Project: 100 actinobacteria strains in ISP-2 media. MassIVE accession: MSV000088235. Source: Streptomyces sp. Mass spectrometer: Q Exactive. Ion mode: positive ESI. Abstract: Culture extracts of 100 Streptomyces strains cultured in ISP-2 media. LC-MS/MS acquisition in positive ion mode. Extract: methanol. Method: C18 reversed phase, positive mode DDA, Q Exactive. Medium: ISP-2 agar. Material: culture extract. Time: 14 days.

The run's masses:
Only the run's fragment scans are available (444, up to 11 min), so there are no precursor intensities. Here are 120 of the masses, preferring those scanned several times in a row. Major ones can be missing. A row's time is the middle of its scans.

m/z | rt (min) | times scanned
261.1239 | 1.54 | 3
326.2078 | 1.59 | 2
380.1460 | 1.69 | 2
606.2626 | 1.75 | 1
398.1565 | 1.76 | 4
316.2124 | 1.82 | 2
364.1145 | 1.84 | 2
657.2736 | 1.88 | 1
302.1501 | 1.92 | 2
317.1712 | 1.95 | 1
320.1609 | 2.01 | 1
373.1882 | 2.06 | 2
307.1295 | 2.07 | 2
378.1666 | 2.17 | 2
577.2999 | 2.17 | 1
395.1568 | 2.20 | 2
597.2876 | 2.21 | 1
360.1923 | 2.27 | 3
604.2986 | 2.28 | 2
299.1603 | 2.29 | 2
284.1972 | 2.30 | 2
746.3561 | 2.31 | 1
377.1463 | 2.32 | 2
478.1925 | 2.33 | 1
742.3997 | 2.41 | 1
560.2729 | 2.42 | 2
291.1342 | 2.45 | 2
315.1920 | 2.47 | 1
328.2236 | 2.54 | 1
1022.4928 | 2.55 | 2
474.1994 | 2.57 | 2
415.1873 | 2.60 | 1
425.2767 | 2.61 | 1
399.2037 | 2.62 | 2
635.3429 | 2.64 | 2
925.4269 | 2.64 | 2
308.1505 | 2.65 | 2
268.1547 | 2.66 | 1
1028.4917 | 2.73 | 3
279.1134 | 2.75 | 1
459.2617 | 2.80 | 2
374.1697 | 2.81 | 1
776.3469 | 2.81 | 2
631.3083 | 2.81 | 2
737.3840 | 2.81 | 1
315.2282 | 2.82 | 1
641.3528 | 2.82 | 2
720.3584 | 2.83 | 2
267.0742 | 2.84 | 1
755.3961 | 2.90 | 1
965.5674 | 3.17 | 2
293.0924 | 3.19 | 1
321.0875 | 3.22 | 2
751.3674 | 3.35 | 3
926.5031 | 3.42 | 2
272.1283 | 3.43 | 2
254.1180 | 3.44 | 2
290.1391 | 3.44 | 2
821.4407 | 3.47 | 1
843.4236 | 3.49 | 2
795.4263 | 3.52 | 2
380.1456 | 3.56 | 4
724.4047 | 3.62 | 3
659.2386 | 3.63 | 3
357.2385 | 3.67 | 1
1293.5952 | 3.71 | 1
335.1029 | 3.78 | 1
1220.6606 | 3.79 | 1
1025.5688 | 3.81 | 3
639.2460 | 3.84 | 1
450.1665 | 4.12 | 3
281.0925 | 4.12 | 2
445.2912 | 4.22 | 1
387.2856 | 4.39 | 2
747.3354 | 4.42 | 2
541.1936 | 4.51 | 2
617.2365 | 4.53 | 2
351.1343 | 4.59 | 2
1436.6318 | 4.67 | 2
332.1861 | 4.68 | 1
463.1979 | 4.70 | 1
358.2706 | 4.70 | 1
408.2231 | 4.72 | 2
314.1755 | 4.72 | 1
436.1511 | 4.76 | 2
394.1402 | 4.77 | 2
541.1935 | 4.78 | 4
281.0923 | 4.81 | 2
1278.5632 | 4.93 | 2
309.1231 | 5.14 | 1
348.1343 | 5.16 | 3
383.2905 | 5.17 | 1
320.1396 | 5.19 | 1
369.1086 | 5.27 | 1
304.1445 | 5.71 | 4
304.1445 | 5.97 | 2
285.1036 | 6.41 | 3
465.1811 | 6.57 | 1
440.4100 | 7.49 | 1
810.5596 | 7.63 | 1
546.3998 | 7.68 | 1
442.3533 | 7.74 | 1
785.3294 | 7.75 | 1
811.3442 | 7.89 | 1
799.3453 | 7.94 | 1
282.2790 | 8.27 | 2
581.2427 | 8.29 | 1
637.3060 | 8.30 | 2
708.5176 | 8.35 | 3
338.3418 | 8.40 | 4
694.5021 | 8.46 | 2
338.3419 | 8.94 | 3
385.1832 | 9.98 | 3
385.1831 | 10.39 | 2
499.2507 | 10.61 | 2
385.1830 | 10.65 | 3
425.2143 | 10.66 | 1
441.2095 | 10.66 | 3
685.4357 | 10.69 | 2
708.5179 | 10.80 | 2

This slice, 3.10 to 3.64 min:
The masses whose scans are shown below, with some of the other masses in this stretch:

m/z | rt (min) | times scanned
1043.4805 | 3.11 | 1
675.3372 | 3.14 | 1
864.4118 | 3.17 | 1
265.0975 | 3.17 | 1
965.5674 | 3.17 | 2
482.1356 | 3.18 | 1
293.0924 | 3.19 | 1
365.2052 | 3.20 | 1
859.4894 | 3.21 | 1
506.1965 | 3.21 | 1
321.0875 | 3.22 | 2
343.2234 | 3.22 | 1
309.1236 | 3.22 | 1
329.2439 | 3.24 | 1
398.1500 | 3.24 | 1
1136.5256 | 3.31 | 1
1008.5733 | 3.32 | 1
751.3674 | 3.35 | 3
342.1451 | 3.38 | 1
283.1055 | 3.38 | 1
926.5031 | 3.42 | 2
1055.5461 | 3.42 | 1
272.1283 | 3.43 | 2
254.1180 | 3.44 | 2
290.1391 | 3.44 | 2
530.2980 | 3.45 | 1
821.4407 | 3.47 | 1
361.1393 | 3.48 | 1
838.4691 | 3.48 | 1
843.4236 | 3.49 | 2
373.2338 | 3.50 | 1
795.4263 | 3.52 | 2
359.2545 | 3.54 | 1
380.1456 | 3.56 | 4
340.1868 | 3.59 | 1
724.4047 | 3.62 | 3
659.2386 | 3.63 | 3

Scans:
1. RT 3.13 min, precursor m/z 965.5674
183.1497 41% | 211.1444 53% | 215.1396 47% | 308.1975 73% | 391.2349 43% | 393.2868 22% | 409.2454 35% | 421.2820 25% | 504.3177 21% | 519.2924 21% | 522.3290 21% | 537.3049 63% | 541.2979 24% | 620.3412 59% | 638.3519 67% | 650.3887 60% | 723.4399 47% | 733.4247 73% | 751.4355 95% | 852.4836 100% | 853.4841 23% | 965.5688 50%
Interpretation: Likely formula C45H76N10O13 ([M+H]+, ion C45H77N10O13+). Estimated probability 0.85. Likely class: Polypeptides.
Ranked candidates for C45H76N10O13 [M+H]+: CCC(C)C(N)C(=O)N1CCCC1C(=O)N1CCCC1C(=O)NC(CC(C)C)C(=O)NC(C(=O)NC(CCC(N)=O)C(=O)NC(C(=O)N1CCCC1C(=O)NC(C(=O)O)C(C)C)C(C)O)C(C)O (51%) | none of these (49%)
Peak assignments: 183.1497 = C10H19N2O+ | 211.1444 = C11H19N2O2+ | 215.1396 = C10H19N2O3+ | 308.1975 = C16H26N3O3+ | 965.5688 = precursor

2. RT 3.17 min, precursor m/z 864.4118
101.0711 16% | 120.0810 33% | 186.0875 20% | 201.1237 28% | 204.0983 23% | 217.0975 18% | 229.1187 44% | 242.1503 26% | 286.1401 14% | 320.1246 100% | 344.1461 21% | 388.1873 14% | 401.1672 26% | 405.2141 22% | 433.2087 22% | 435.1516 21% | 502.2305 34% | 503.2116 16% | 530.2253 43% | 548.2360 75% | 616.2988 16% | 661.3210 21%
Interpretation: Fragments with one fitting formula: 120.0810 C8H10N+, 101.0711 C4H9N2O+.

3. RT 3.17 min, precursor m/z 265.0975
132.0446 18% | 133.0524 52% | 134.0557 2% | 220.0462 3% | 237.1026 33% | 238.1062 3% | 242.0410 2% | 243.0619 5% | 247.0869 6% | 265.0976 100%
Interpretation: Composition C16H13N2O2+; not identified further. Estimated probability 0.96. Likely class: Indoles and derivatives.
Peak assignments: 132.0446 = C8H6NO+ | 133.0524 = C8H7NO+• | 237.1026 = C15H13N2O+ loss of CO | 247.0869 = C16H11N2O+ loss of H2O | 265.0976 = precursor

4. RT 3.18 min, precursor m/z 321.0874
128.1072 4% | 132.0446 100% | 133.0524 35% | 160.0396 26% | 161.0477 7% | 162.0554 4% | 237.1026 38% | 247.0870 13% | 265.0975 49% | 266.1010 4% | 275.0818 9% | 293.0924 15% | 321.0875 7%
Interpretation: Composition C18H13N2O4+; not identified further. Estimated probability 0.99.
Peak assignments: 132.0446 = C8H6NO+ | 133.0524 = C8H7NO+• | 160.0396 = C9H6NO2+ | 162.0554 = C9H8NO2+ | 237.1026 = C15H13N2O+ loss of C3O3 | 247.0870 = C16H11N2O+ loss of C2H2O3 | 265.0975 = C16H13N2O2+ loss of C2O2 | 275.0818 = C17H11N2O2+ loss of CH2O2 | 293.0924 = C17H13N2O3+ loss of CO | 321.0875 = precursor

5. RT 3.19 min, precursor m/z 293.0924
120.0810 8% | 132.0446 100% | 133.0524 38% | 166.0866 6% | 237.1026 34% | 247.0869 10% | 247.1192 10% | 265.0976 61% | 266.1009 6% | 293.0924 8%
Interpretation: Composition C17H13N2O3+; not identified further. Estimated probability 0.97.
Peak assignments: 132.0446 = C8H6NO+ | 133.0524 = C8H7NO+• | 237.1026 = C15H13N2O+ loss of C2O2 | 247.0869 = C16H11N2O+ loss of CH2O2 | 265.0976 = C16H13N2O2+ loss of CO | 293.0924 = precursor

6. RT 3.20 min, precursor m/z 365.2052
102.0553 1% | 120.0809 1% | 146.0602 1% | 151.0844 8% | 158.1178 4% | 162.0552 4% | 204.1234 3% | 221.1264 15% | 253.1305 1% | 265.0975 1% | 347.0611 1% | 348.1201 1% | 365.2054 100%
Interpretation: Tentatively CC(C)C=CC(O)C(O)C(O)C(C)C(=O)NC1CCCCNC1=O or a related isomer (C17H30N2O5, [M+Na]+). This ion alone may not settle the call. Estimated probability 0.51.
Peak assignments: 102.0553 = C4H8NO2+ | 120.0809 = C8H10N+ | 146.0602 = C9H8NO+ | 151.0844 = C6H12N2NaO+ | 158.1178 = C8H16NO2+ | 162.0552 = C9H8NO2+ | 204.1234 = C9H18NO4+ | 221.1264 = C10H18N2NaO2+ | 365.2054 = precursor

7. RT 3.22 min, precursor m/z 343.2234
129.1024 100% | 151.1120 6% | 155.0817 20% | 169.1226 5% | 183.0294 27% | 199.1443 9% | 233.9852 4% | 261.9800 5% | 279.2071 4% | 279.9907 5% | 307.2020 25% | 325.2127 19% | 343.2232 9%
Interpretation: Elutes with scan 6, and the two masses fit one molecule, C17H30N2O5, as [M+Na]+ there and [M+H]+ here. Tentatively CC(C)C=CC(O)C(O)C(O)C(C)C(=O)NC1CCCCNC1=O or a related isomer (C17H30N2O5, [M+H]+). Estimated probability 0.51.
Ranked candidates for C17H30N2O5 [M+H]+: CC(C)C=CC(O)C(O)C(O)C(C)C(=O)NC1CCCCNC1=O (40%) | none of these (60%)
Peak assignments: 129.1024 = C6H13N2O+ | 151.1120 = C10H15O+ | 155.0817 = C7H11N2O2+ | 169.1226 = C10H17O2+ | 183.0294 = C8H7O5+ | 199.1443 = C10H19N2O2+ | 279.2071 = C16H27N2O2+ loss of CH2O2 + H2O | 307.2020 = C17H27N2O3+ loss of 2 H2O | 325.2127 = C17H29N2O4+ loss of H2O | 343.2232 = precursor

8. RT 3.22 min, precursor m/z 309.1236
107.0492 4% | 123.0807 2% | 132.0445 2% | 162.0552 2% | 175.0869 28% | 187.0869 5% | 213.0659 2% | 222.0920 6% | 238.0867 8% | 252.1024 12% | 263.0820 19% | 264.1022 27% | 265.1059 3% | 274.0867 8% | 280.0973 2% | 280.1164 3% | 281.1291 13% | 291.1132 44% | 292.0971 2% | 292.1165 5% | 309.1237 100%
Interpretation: Tentatively Amfonelic acid, CCn1cc(C(=O)O)c(=O)c2ccc(Cc3ccccc3)nc21 (C18H16N2O3, [M+H]+). Estimated probability 0.57.
Ranked candidates for C18H16N2O3 [M+H]+: Amfonelic acid, CCn1cc(C(=O)O)c(=O)c2ccc(Cc3ccccc3)nc21 (57%) | none of these (43%)
Peak assignments: 107.0492 = C7H7O+ | 123.0807 = C8H11O+ | 132.0445 = C8H6NO+ | 162.0552 = C9H8NO2+ | 175.0869 = C10H11N2O+ | 187.0869 = C11H11N2O+ | 213.0659 = C12H9N2O2+ loss of C6H8O | 222.0920 = C15H12NO+ loss of C3H5NO2 | 238.0867 = C15H12NO2+ loss of C3H5NO | 252.1024 = C16H14NO2+ loss of C2H3NO | 263.0820 = C16H11N2O2+ loss of C2H6O | 264.1022 = C17H14NO2+ loss of CH3NO | 274.0867 = C18H12NO2+ loss of H2O + NH3 | 280.0973 = C17H14NO3+ loss of CH3N | 281.1291 = C17H17N2O2+ loss of CO | 291.1132 = C18H15N2O2+ loss of H2O | 292.0971 = C18H14NO3+ loss of NH3 | 309.1237 = precursor

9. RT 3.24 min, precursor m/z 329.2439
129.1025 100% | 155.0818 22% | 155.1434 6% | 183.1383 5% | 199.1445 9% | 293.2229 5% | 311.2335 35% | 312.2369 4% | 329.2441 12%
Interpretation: Likely formula C17H32N2O4 ([M+H]+, ion C17H33N2O4+). Estimated probability 0.93.
Peak assignments: 129.1025 = C6H13N2O+ | 155.0818 = C7H11N2O2+ | 155.1434 = C10H19O+ | 183.1383 = C11H19O2+ | 199.1445 = C10H19N2O2+ | 293.2229 = C17H29N2O2+ loss of 2 H2O | 311.2335 = C17H31N2O3+ loss of H2O | 329.2441 = precursor

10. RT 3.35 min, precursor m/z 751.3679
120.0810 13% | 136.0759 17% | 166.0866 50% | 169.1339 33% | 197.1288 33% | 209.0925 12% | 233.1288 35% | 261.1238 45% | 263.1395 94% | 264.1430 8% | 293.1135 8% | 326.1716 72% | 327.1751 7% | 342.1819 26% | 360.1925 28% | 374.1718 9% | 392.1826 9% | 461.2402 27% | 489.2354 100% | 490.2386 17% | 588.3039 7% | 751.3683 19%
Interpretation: [M+H]+ of C38H50N6O10; probably CC(C)C(NC(=O)C1CCCN1C(=O)C(N)Cc1ccc(O)cc1)C(=O)NC(CCC(=O)O)C(=O)N1CCCC1C(=O)NC(Cc1ccccc1)C(=O)O or a near isomer. Estimated probability 0.79.
Peak assignments: 120.0810 = C8H10N+ | 136.0759 = C8H10NO+ | 166.0866 = C9H12NO2+ | 169.1339 = C9H17N2O+ | 197.1288 = C10H17N2O2+ | 209.0925 = C10H13N2O3+ | 233.1288 = C13H17N2O2+ | 261.1238 = C14H17N2O3+ | 263.1395 = C14H19N2O3+ | 326.1716 = C15H24N3O5+ | 342.1819 = C19H24N3O3+ | 360.1925 = C19H26N3O4+ | 374.1718 = C19H24N3O5+ | 392.1826 = C19H26N3O6+ | 489.2354 = C24H33N4O7+ | 751.3683 = precursor

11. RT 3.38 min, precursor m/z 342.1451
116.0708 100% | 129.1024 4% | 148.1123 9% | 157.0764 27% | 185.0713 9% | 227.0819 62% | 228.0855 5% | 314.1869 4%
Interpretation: Likely formula C18H19N3O4 ([M+H]+, ion C18H20N3O4+). Estimated probability 0.74.
Peak assignments: 116.0708 = C5H10NO2+ | 129.1024 = C6H13N2O+ | 148.1123 = C10H14N+ | 157.0764 = C10H9N2+ | 185.0713 = C11H9N2O+ | 227.0819 = C13H11N2O2+

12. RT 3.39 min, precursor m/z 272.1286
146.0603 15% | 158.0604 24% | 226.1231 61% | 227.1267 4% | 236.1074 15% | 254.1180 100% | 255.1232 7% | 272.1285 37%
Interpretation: Likely formula C16H17NO3 ([M+H]+, ion C16H18NO3+). Estimated probability 0.94.
Peak assignments: 146.0603 = C9H8NO+ | 158.0604 = C10H8NO+ | 226.1231 = C15H16NO+ loss of CH2O2 | 236.1074 = C16H14NO+ loss of 2 H2O | 254.1180 = C16H16NO2+ loss of H2O | 272.1285 = precursor

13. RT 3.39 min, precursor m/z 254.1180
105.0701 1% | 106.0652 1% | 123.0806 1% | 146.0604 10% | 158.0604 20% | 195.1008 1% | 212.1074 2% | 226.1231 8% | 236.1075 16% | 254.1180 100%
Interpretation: Elutes with scan 12, and the two masses fit one molecule, C16H17NO3, as [M+H]+ there and [M+H-H2O]+ here. That would make the ion C16H16NO2+.
Peak assignments: 105.0701 = C8H9+ | 106.0652 = C7H8N+ | 123.0806 = C8H11O+ | 146.0604 = C9H8NO+ | 158.0604 = C10H8NO+ loss of C6H8O | 212.1074 = C14H14NO+ loss of C2H2O | 226.1231 = C15H16NO+ loss of CO | 236.1075 = C16H14NO+ loss of H2O | 254.1180 = precursor

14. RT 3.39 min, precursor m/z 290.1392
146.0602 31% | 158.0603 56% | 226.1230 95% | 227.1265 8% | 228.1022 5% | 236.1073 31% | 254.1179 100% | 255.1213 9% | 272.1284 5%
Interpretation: Likely formula C16H19NO4 ([M+H]+, ion C16H20NO4+). Estimated probability 0.91.
Peak assignments: 146.0602 = C9H8NO+ | 158.0603 = C10H8NO+ | 226.1230 = C15H16NO+ loss of CH2O2 + H2O | 228.1022 = C14H14NO2+ loss of C2H6O2 | 236.1073 = C16H14NO+ loss of 3 H2O | 254.1179 = C16H16NO2+ loss of 2 H2O | 272.1284 = C16H18NO3+ loss of H2O

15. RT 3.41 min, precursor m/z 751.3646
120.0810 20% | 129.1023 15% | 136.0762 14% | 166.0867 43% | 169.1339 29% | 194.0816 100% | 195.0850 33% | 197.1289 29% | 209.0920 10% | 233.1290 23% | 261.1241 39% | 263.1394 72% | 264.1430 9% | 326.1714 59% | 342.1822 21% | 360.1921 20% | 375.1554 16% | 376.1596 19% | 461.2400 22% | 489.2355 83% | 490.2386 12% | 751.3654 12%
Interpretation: [M+H]+ of C38H50N6O10; probably CC(C)C(NC(=O)C1CCCN1C(=O)C(N)Cc1ccc(O)cc1)C(=O)NC(CCC(=O)O)C(=O)N1CCCC1C(=O)NC(Cc1ccccc1)C(=O)O or a near isomer. Estimated probability 0.76.
Peak assignments: 120.0810 = C8H10N+ | 129.1023 = C6H13N2O+ | 136.0762 = C8H10NO+ | 166.0867 = C9H12NO2+ | 169.1339 = C9H17N2O+ | 194.0816 = C10H12NO3+ | 197.1289 = C10H17N2O2+ | 209.0920 = C10H13N2O3+ | 233.1290 = C13H17N2O2+ | 261.1241 = C14H17N2O3+ | 263.1394 = C14H19N2O3+ | 326.1714 = C15H24N3O5+ | 342.1822 = C19H24N3O3+ | 360.1921 = C19H26N3O4+ | 489.2355 = C24H33N4O7+ | 751.3654 = precursor

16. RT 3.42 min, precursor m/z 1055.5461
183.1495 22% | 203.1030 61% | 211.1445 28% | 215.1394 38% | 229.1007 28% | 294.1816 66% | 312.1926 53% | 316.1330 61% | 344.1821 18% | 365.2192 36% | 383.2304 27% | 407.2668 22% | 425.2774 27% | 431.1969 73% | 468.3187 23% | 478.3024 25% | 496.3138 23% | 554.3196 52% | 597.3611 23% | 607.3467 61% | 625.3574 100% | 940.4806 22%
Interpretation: No annotation.

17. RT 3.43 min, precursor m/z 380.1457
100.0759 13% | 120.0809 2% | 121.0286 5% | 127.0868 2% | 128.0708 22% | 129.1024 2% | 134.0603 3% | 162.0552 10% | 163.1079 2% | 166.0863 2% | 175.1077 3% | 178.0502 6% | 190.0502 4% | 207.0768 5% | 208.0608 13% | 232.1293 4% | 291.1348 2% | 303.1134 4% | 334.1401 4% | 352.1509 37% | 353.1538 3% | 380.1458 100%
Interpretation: Likely formula C17H21N3O7 ([M+H]+, ion C17H22N3O7+). Estimated probability 0.88.
Ranked candidates for C17H21N3O7 [M+H]+: O=CN(O)CCCCC(NC(=O)C1COC(c2ccccc2O)=N1)C(=O)O (in silico) (10%) | none of these (90%)
Peak assignments: 100.0759 = C5H10NO+ | 120.0809 = C8H10N+ | 121.0286 = C7H5O2+ | 127.0868 = C6H11N2O+ | 128.0708 = C6H10NO2+ | 129.1024 = C6H13N2O+ | 134.0603 = C8H8NO+ | 162.0552 = C9H8NO2+ | 163.1079 = C6H15N2O3+ | 166.0863 = C9H12NO2+ | 175.1077 = C7H15N2O3+ | 178.0502 = C9H8NO3+ | 190.0502 = C10H8NO3+ | 207.0768 = C10H11N2O3+ | 208.0608 = C10H10NO4+ | 232.1293 = C9H18N3O4+ | 291.1348 = C15H19N2O4+ loss of C2H3NO3 | 334.1401 = C16H20N3O5+ loss of CH2O2 | 352.1509 = C16H22N3O6+ loss of CO | 380.1458 = precursor

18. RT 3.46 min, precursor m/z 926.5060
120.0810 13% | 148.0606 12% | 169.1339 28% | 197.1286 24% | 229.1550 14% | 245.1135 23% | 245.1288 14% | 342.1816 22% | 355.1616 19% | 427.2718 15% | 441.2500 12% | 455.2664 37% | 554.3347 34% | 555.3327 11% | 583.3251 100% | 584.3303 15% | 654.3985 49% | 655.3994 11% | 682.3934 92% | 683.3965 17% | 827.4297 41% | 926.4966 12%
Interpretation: Fragments with one fitting formula: 169.1339 C9H17N2O+, 120.0810 C8H10N+.

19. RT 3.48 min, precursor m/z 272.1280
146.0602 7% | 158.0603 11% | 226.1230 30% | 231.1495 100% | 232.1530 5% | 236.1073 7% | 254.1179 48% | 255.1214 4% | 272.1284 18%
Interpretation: Elutes with scan 14, and the two masses fit one molecule, C16H19NO4, as [M+H]+ there and [M+H-H2O]+ here. That would make the ion C16H18NO3+.

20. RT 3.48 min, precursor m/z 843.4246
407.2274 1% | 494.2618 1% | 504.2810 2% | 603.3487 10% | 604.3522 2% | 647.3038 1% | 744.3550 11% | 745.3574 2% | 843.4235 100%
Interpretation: Likely formula C38H60N8O12 ([M+Na]+, ion C38H60N8NaO12+). This ion alone may not settle the call. Estimated probability 0.85.

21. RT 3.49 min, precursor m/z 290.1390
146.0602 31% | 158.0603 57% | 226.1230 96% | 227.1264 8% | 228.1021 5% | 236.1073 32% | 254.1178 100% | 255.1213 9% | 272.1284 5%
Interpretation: Likely formula C16H19NO4 ([M+H]+, ion C16H20NO4+). Estimated probability 0.91.
Peak assignments: 146.0602 = C9H8NO+ | 158.0603 = C10H8NO+ | 226.1230 = C15H16NO+ loss of CH2O2 + H2O | 228.1021 = C14H14NO2+ loss of C2H6O2 | 236.1073 = C16H14NO+ loss of 3 H2O | 254.1178 = C16H16NO2+ loss of 2 H2O | 272.1284 = C16H18NO3+ loss of H2O

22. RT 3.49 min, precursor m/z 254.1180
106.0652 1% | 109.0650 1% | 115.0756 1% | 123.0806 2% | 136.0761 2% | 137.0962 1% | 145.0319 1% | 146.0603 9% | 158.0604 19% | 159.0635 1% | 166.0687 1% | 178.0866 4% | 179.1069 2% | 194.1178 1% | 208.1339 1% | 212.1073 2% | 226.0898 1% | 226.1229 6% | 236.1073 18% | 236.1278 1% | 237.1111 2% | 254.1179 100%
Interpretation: Elutes with scan 12, and together they fit one molecule, C16H17NO3, as [M+H]+ there and [M+H-H2O]+ here. The ion is then C16H16NO2+.
Peak assignments: 106.0652 = C7H8N+ | 109.0650 = C7H9O+ | 115.0756 = C6H11O2+ | 123.0806 = C8H11O+ | 136.0761 = C8H10NO+ | 146.0603 = C9H8NO+ | 158.0604 = C10H8NO+ loss of C6H8O | 178.0866 = C10H12NO2+ loss of C6H4 | 212.1073 = C14H14NO+ loss of C2H2O | 226.1229 = C15H16NO+ loss of CO | 236.1073 = C16H14NO+ loss of H2O | 254.1179 = precursor

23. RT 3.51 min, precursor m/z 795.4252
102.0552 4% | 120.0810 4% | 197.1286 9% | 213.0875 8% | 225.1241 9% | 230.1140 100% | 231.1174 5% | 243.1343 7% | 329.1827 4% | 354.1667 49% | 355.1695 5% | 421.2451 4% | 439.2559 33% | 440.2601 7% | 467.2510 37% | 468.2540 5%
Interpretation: Likely formula C36H58N8O12 ([M+H]+, ion C36H59N8O12+). Estimated probability 0.77.
Ranked candidates for C36H58N8O12 [M+H]+: CCC(C)C(NC(=O)C(CCC(=O)O)NC(=O)C(CC(C)C)NC(=O)C1CCC(=O)N1)C(=O)NC(C(=O)N1CCCC1C(=O)NC(CC(N)=O)C(=O)O)C(C)C (in silico) (8%) | CCC(C)C(NC(=O)C1CCC(=O)N1)C(=O)NC(CCC(=O)O)C(=O)NC(C(=O)NC(C(=O)N1CCCC1C(=O)NC(CC(N)=O)C(=O)O)C(C)C)C(C)CC (in silico) (3%) | none of these (89%)
Peak assignments: 102.0552 = C4H8NO2+ | 120.0810 = C8H10N+ | 197.1286 = C10H17N2O2+ | 225.1241 = C11H17N2O3+

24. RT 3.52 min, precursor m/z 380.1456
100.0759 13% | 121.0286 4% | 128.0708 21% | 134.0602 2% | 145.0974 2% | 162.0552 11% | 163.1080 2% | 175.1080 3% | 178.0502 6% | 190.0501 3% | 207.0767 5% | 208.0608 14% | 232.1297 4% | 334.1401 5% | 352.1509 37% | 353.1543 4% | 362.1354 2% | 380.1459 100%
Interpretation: Likely formula C17H21N3O7 ([M+H]+, ion C17H22N3O7+). Estimated probability 0.88.
Ranked candidates for C17H21N3O7 [M+H]+: O=CN(O)CCCCC(NC(=O)C1COC(c2ccccc2O)=N1)C(=O)O (in silico) (10%) | none of these (90%)
Peak assignments: 100.0759 = C5H10NO+ | 121.0286 = C7H5O2+ | 128.0708 = C6H10NO2+ | 134.0602 = C8H8NO+ | 145.0974 = C6H13N2O2+ | 162.0552 = C9H8NO2+ | 163.1080 = C6H15N2O3+ | 175.1080 = C7H15N2O3+ | 178.0502 = C9H8NO3+ | 190.0501 = C10H8NO3+ | 207.0767 = C10H11N2O3+ | 208.0608 = C10H10NO4+ | 232.1297 = C9H18N3O4+ | 334.1401 = C16H20N3O5+ loss of CH2O2 | 352.1509 = C16H22N3O6+ loss of CO | 362.1354 = C17H20N3O6+ loss of H2O | 380.1459 = precursor

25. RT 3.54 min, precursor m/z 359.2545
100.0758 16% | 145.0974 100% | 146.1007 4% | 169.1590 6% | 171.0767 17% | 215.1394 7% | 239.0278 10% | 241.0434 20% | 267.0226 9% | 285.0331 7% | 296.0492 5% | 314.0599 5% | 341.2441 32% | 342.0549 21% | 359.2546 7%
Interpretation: Likely formula C18H34N2O5 ([M+H]+, ion C18H35N2O5+). Estimated probability 0.88.
Peak assignments: 100.0758 = C5H10NO+ | 145.0974 = C6H13N2O2+ | 169.1590 = C11H21O+ | 171.0767 = C7H11N2O3+ | 215.1394 = C10H19N2O3+ | 341.2441 = C18H33N2O4+ loss of H2O | 359.2546 = precursor

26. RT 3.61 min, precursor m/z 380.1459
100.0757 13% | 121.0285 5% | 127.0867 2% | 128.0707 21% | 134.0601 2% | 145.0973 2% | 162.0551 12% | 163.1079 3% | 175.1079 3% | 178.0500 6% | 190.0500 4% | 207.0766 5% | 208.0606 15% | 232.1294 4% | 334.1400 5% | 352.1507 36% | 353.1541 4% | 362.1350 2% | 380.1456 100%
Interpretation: Likely formula C17H21N3O7 ([M+H]+, ion C17H22N3O7+). Estimated probability 0.88.
Ranked candidates for C17H21N3O7 [M+H]+: O=CN(O)CCCCC(NC(=O)C1COC(c2ccccc2O)=N1)C(=O)O (in silico) (10%) | none of these (90%)
Peak assignments: 100.0757 = C5H10NO+ | 121.0285 = C7H5O2+ | 127.0867 = C6H11N2O+ | 128.0707 = C6H10NO2+ | 134.0601 = C8H8NO+ | 145.0973 = C6H13N2O2+ | 162.0551 = C9H8NO2+ | 163.1079 = C6H15N2O3+ | 175.1079 = C7H15N2O3+ | 178.0500 = C9H8NO3+ | 190.0500 = C10H8NO3+ | 207.0766 = C10H11N2O3+ | 208.0606 = C10H10NO4+ | 232.1294 = C9H18N3O4+ | 334.1400 = C16H20N3O5+ loss of CH2O2 | 352.1507 = C16H22N3O6+ loss of CO | 362.1350 = C17H20N3O6+ loss of H2O | 380.1456 = precursor

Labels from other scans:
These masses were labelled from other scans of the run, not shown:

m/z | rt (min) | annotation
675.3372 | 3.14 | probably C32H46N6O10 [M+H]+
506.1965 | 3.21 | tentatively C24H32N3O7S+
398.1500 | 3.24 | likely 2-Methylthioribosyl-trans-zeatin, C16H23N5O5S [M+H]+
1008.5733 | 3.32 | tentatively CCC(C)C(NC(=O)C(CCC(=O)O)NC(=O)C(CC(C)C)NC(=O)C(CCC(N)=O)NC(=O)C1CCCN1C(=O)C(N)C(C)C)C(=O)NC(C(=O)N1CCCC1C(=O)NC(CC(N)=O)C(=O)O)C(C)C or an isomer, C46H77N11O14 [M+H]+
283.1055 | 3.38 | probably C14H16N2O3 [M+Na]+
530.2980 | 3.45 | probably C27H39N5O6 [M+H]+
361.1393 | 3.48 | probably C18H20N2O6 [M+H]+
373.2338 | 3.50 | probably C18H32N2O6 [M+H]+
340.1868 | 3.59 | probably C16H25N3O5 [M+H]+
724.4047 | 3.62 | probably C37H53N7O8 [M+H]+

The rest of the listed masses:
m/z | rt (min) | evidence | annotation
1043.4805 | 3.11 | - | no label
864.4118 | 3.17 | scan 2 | no label
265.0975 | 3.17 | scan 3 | C16H13N2O2+
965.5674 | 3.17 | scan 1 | probably C45H76N10O13 [M+H]+
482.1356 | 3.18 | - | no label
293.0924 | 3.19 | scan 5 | C17H13N2O3+
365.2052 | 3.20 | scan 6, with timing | probably [M+Na]+ of the molecule that gives 343.2234 (tentatively CC(C)C=CC(O)C(O)C(O)C(C)C(=O)NC1CCCCNC1=O or an isomer)
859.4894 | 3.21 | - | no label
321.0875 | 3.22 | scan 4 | C18H13N2O4+
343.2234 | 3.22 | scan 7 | tentatively CC(C)C=CC(O)C(O)C(O)C(C)C(=O)NC1CCCCNC1=O or an isomer, C17H30N2O5 [M+H]+
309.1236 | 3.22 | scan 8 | tentatively Amfonelic acid, C18H16N2O3 [M+H]+
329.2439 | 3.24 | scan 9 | probably C17H32N2O4 [M+H]+
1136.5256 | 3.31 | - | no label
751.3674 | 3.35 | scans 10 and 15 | likely CC(C)C(NC(=O)C1CCCN1C(=O)C(N)Cc1ccc(O)cc1)C(=O)NC(CCC(=O)O)C(=O)N1CCCC1C(=O)NC(Cc1ccccc1)C(=O)O or an isomer, C38H50N6O10 [M+H]+
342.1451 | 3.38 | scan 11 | probably C18H19N3O4 [M+H]+
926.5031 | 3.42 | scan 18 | no label
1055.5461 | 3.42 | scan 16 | no label
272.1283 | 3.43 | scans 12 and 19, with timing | probably [M+H-H2O]+ of the molecule that gives 290.1391 (C16H19NO4)
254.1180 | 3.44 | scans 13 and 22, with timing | probably [M+H-2H2O]+ of the molecule that gives 290.1391 (C16H19NO4)
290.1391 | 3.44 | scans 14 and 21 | probably C16H19NO4 [M+H]+
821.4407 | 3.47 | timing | probably [M+H]+ of the molecule that gives 843.4236 (C38H60N8O12)
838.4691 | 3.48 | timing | probably [M+NH4]+ of the molecule that gives 843.4236 (C38H60N8O12)
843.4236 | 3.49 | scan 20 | probably C38H60N8O12 [M+Na]+
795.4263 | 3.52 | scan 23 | probably C36H58N8O12 [M+H]+
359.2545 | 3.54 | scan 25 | probably C18H34N2O5 [M+H]+
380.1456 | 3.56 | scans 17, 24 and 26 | probably C17H21N3O7 [M+H]+
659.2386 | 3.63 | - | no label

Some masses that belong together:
- At 3.22 min, 2 masses probably come from one molecule, tentatively CC(C)C=CC(O)C(O)C(O)C(C)C(=O)NC1CCCCNC1=O or an isomer (C17H30N2O5): 343.2234 [M+H]+ and 365.2052 [M+Na]+.
- At 3.44 min, 3 masses probably come from one molecule, C16H19NO4: 290.1391 [M+H]+, 272.1283 [M+H-H2O]+ and 254.1180 [M+H-2H2O]+.
- At 3.49 min, 3 masses probably come from one molecule, C38H60N8O12: 843.4236 [M+Na]+, 821.4407 [M+H]+ and 838.4691 [M+NH4]+.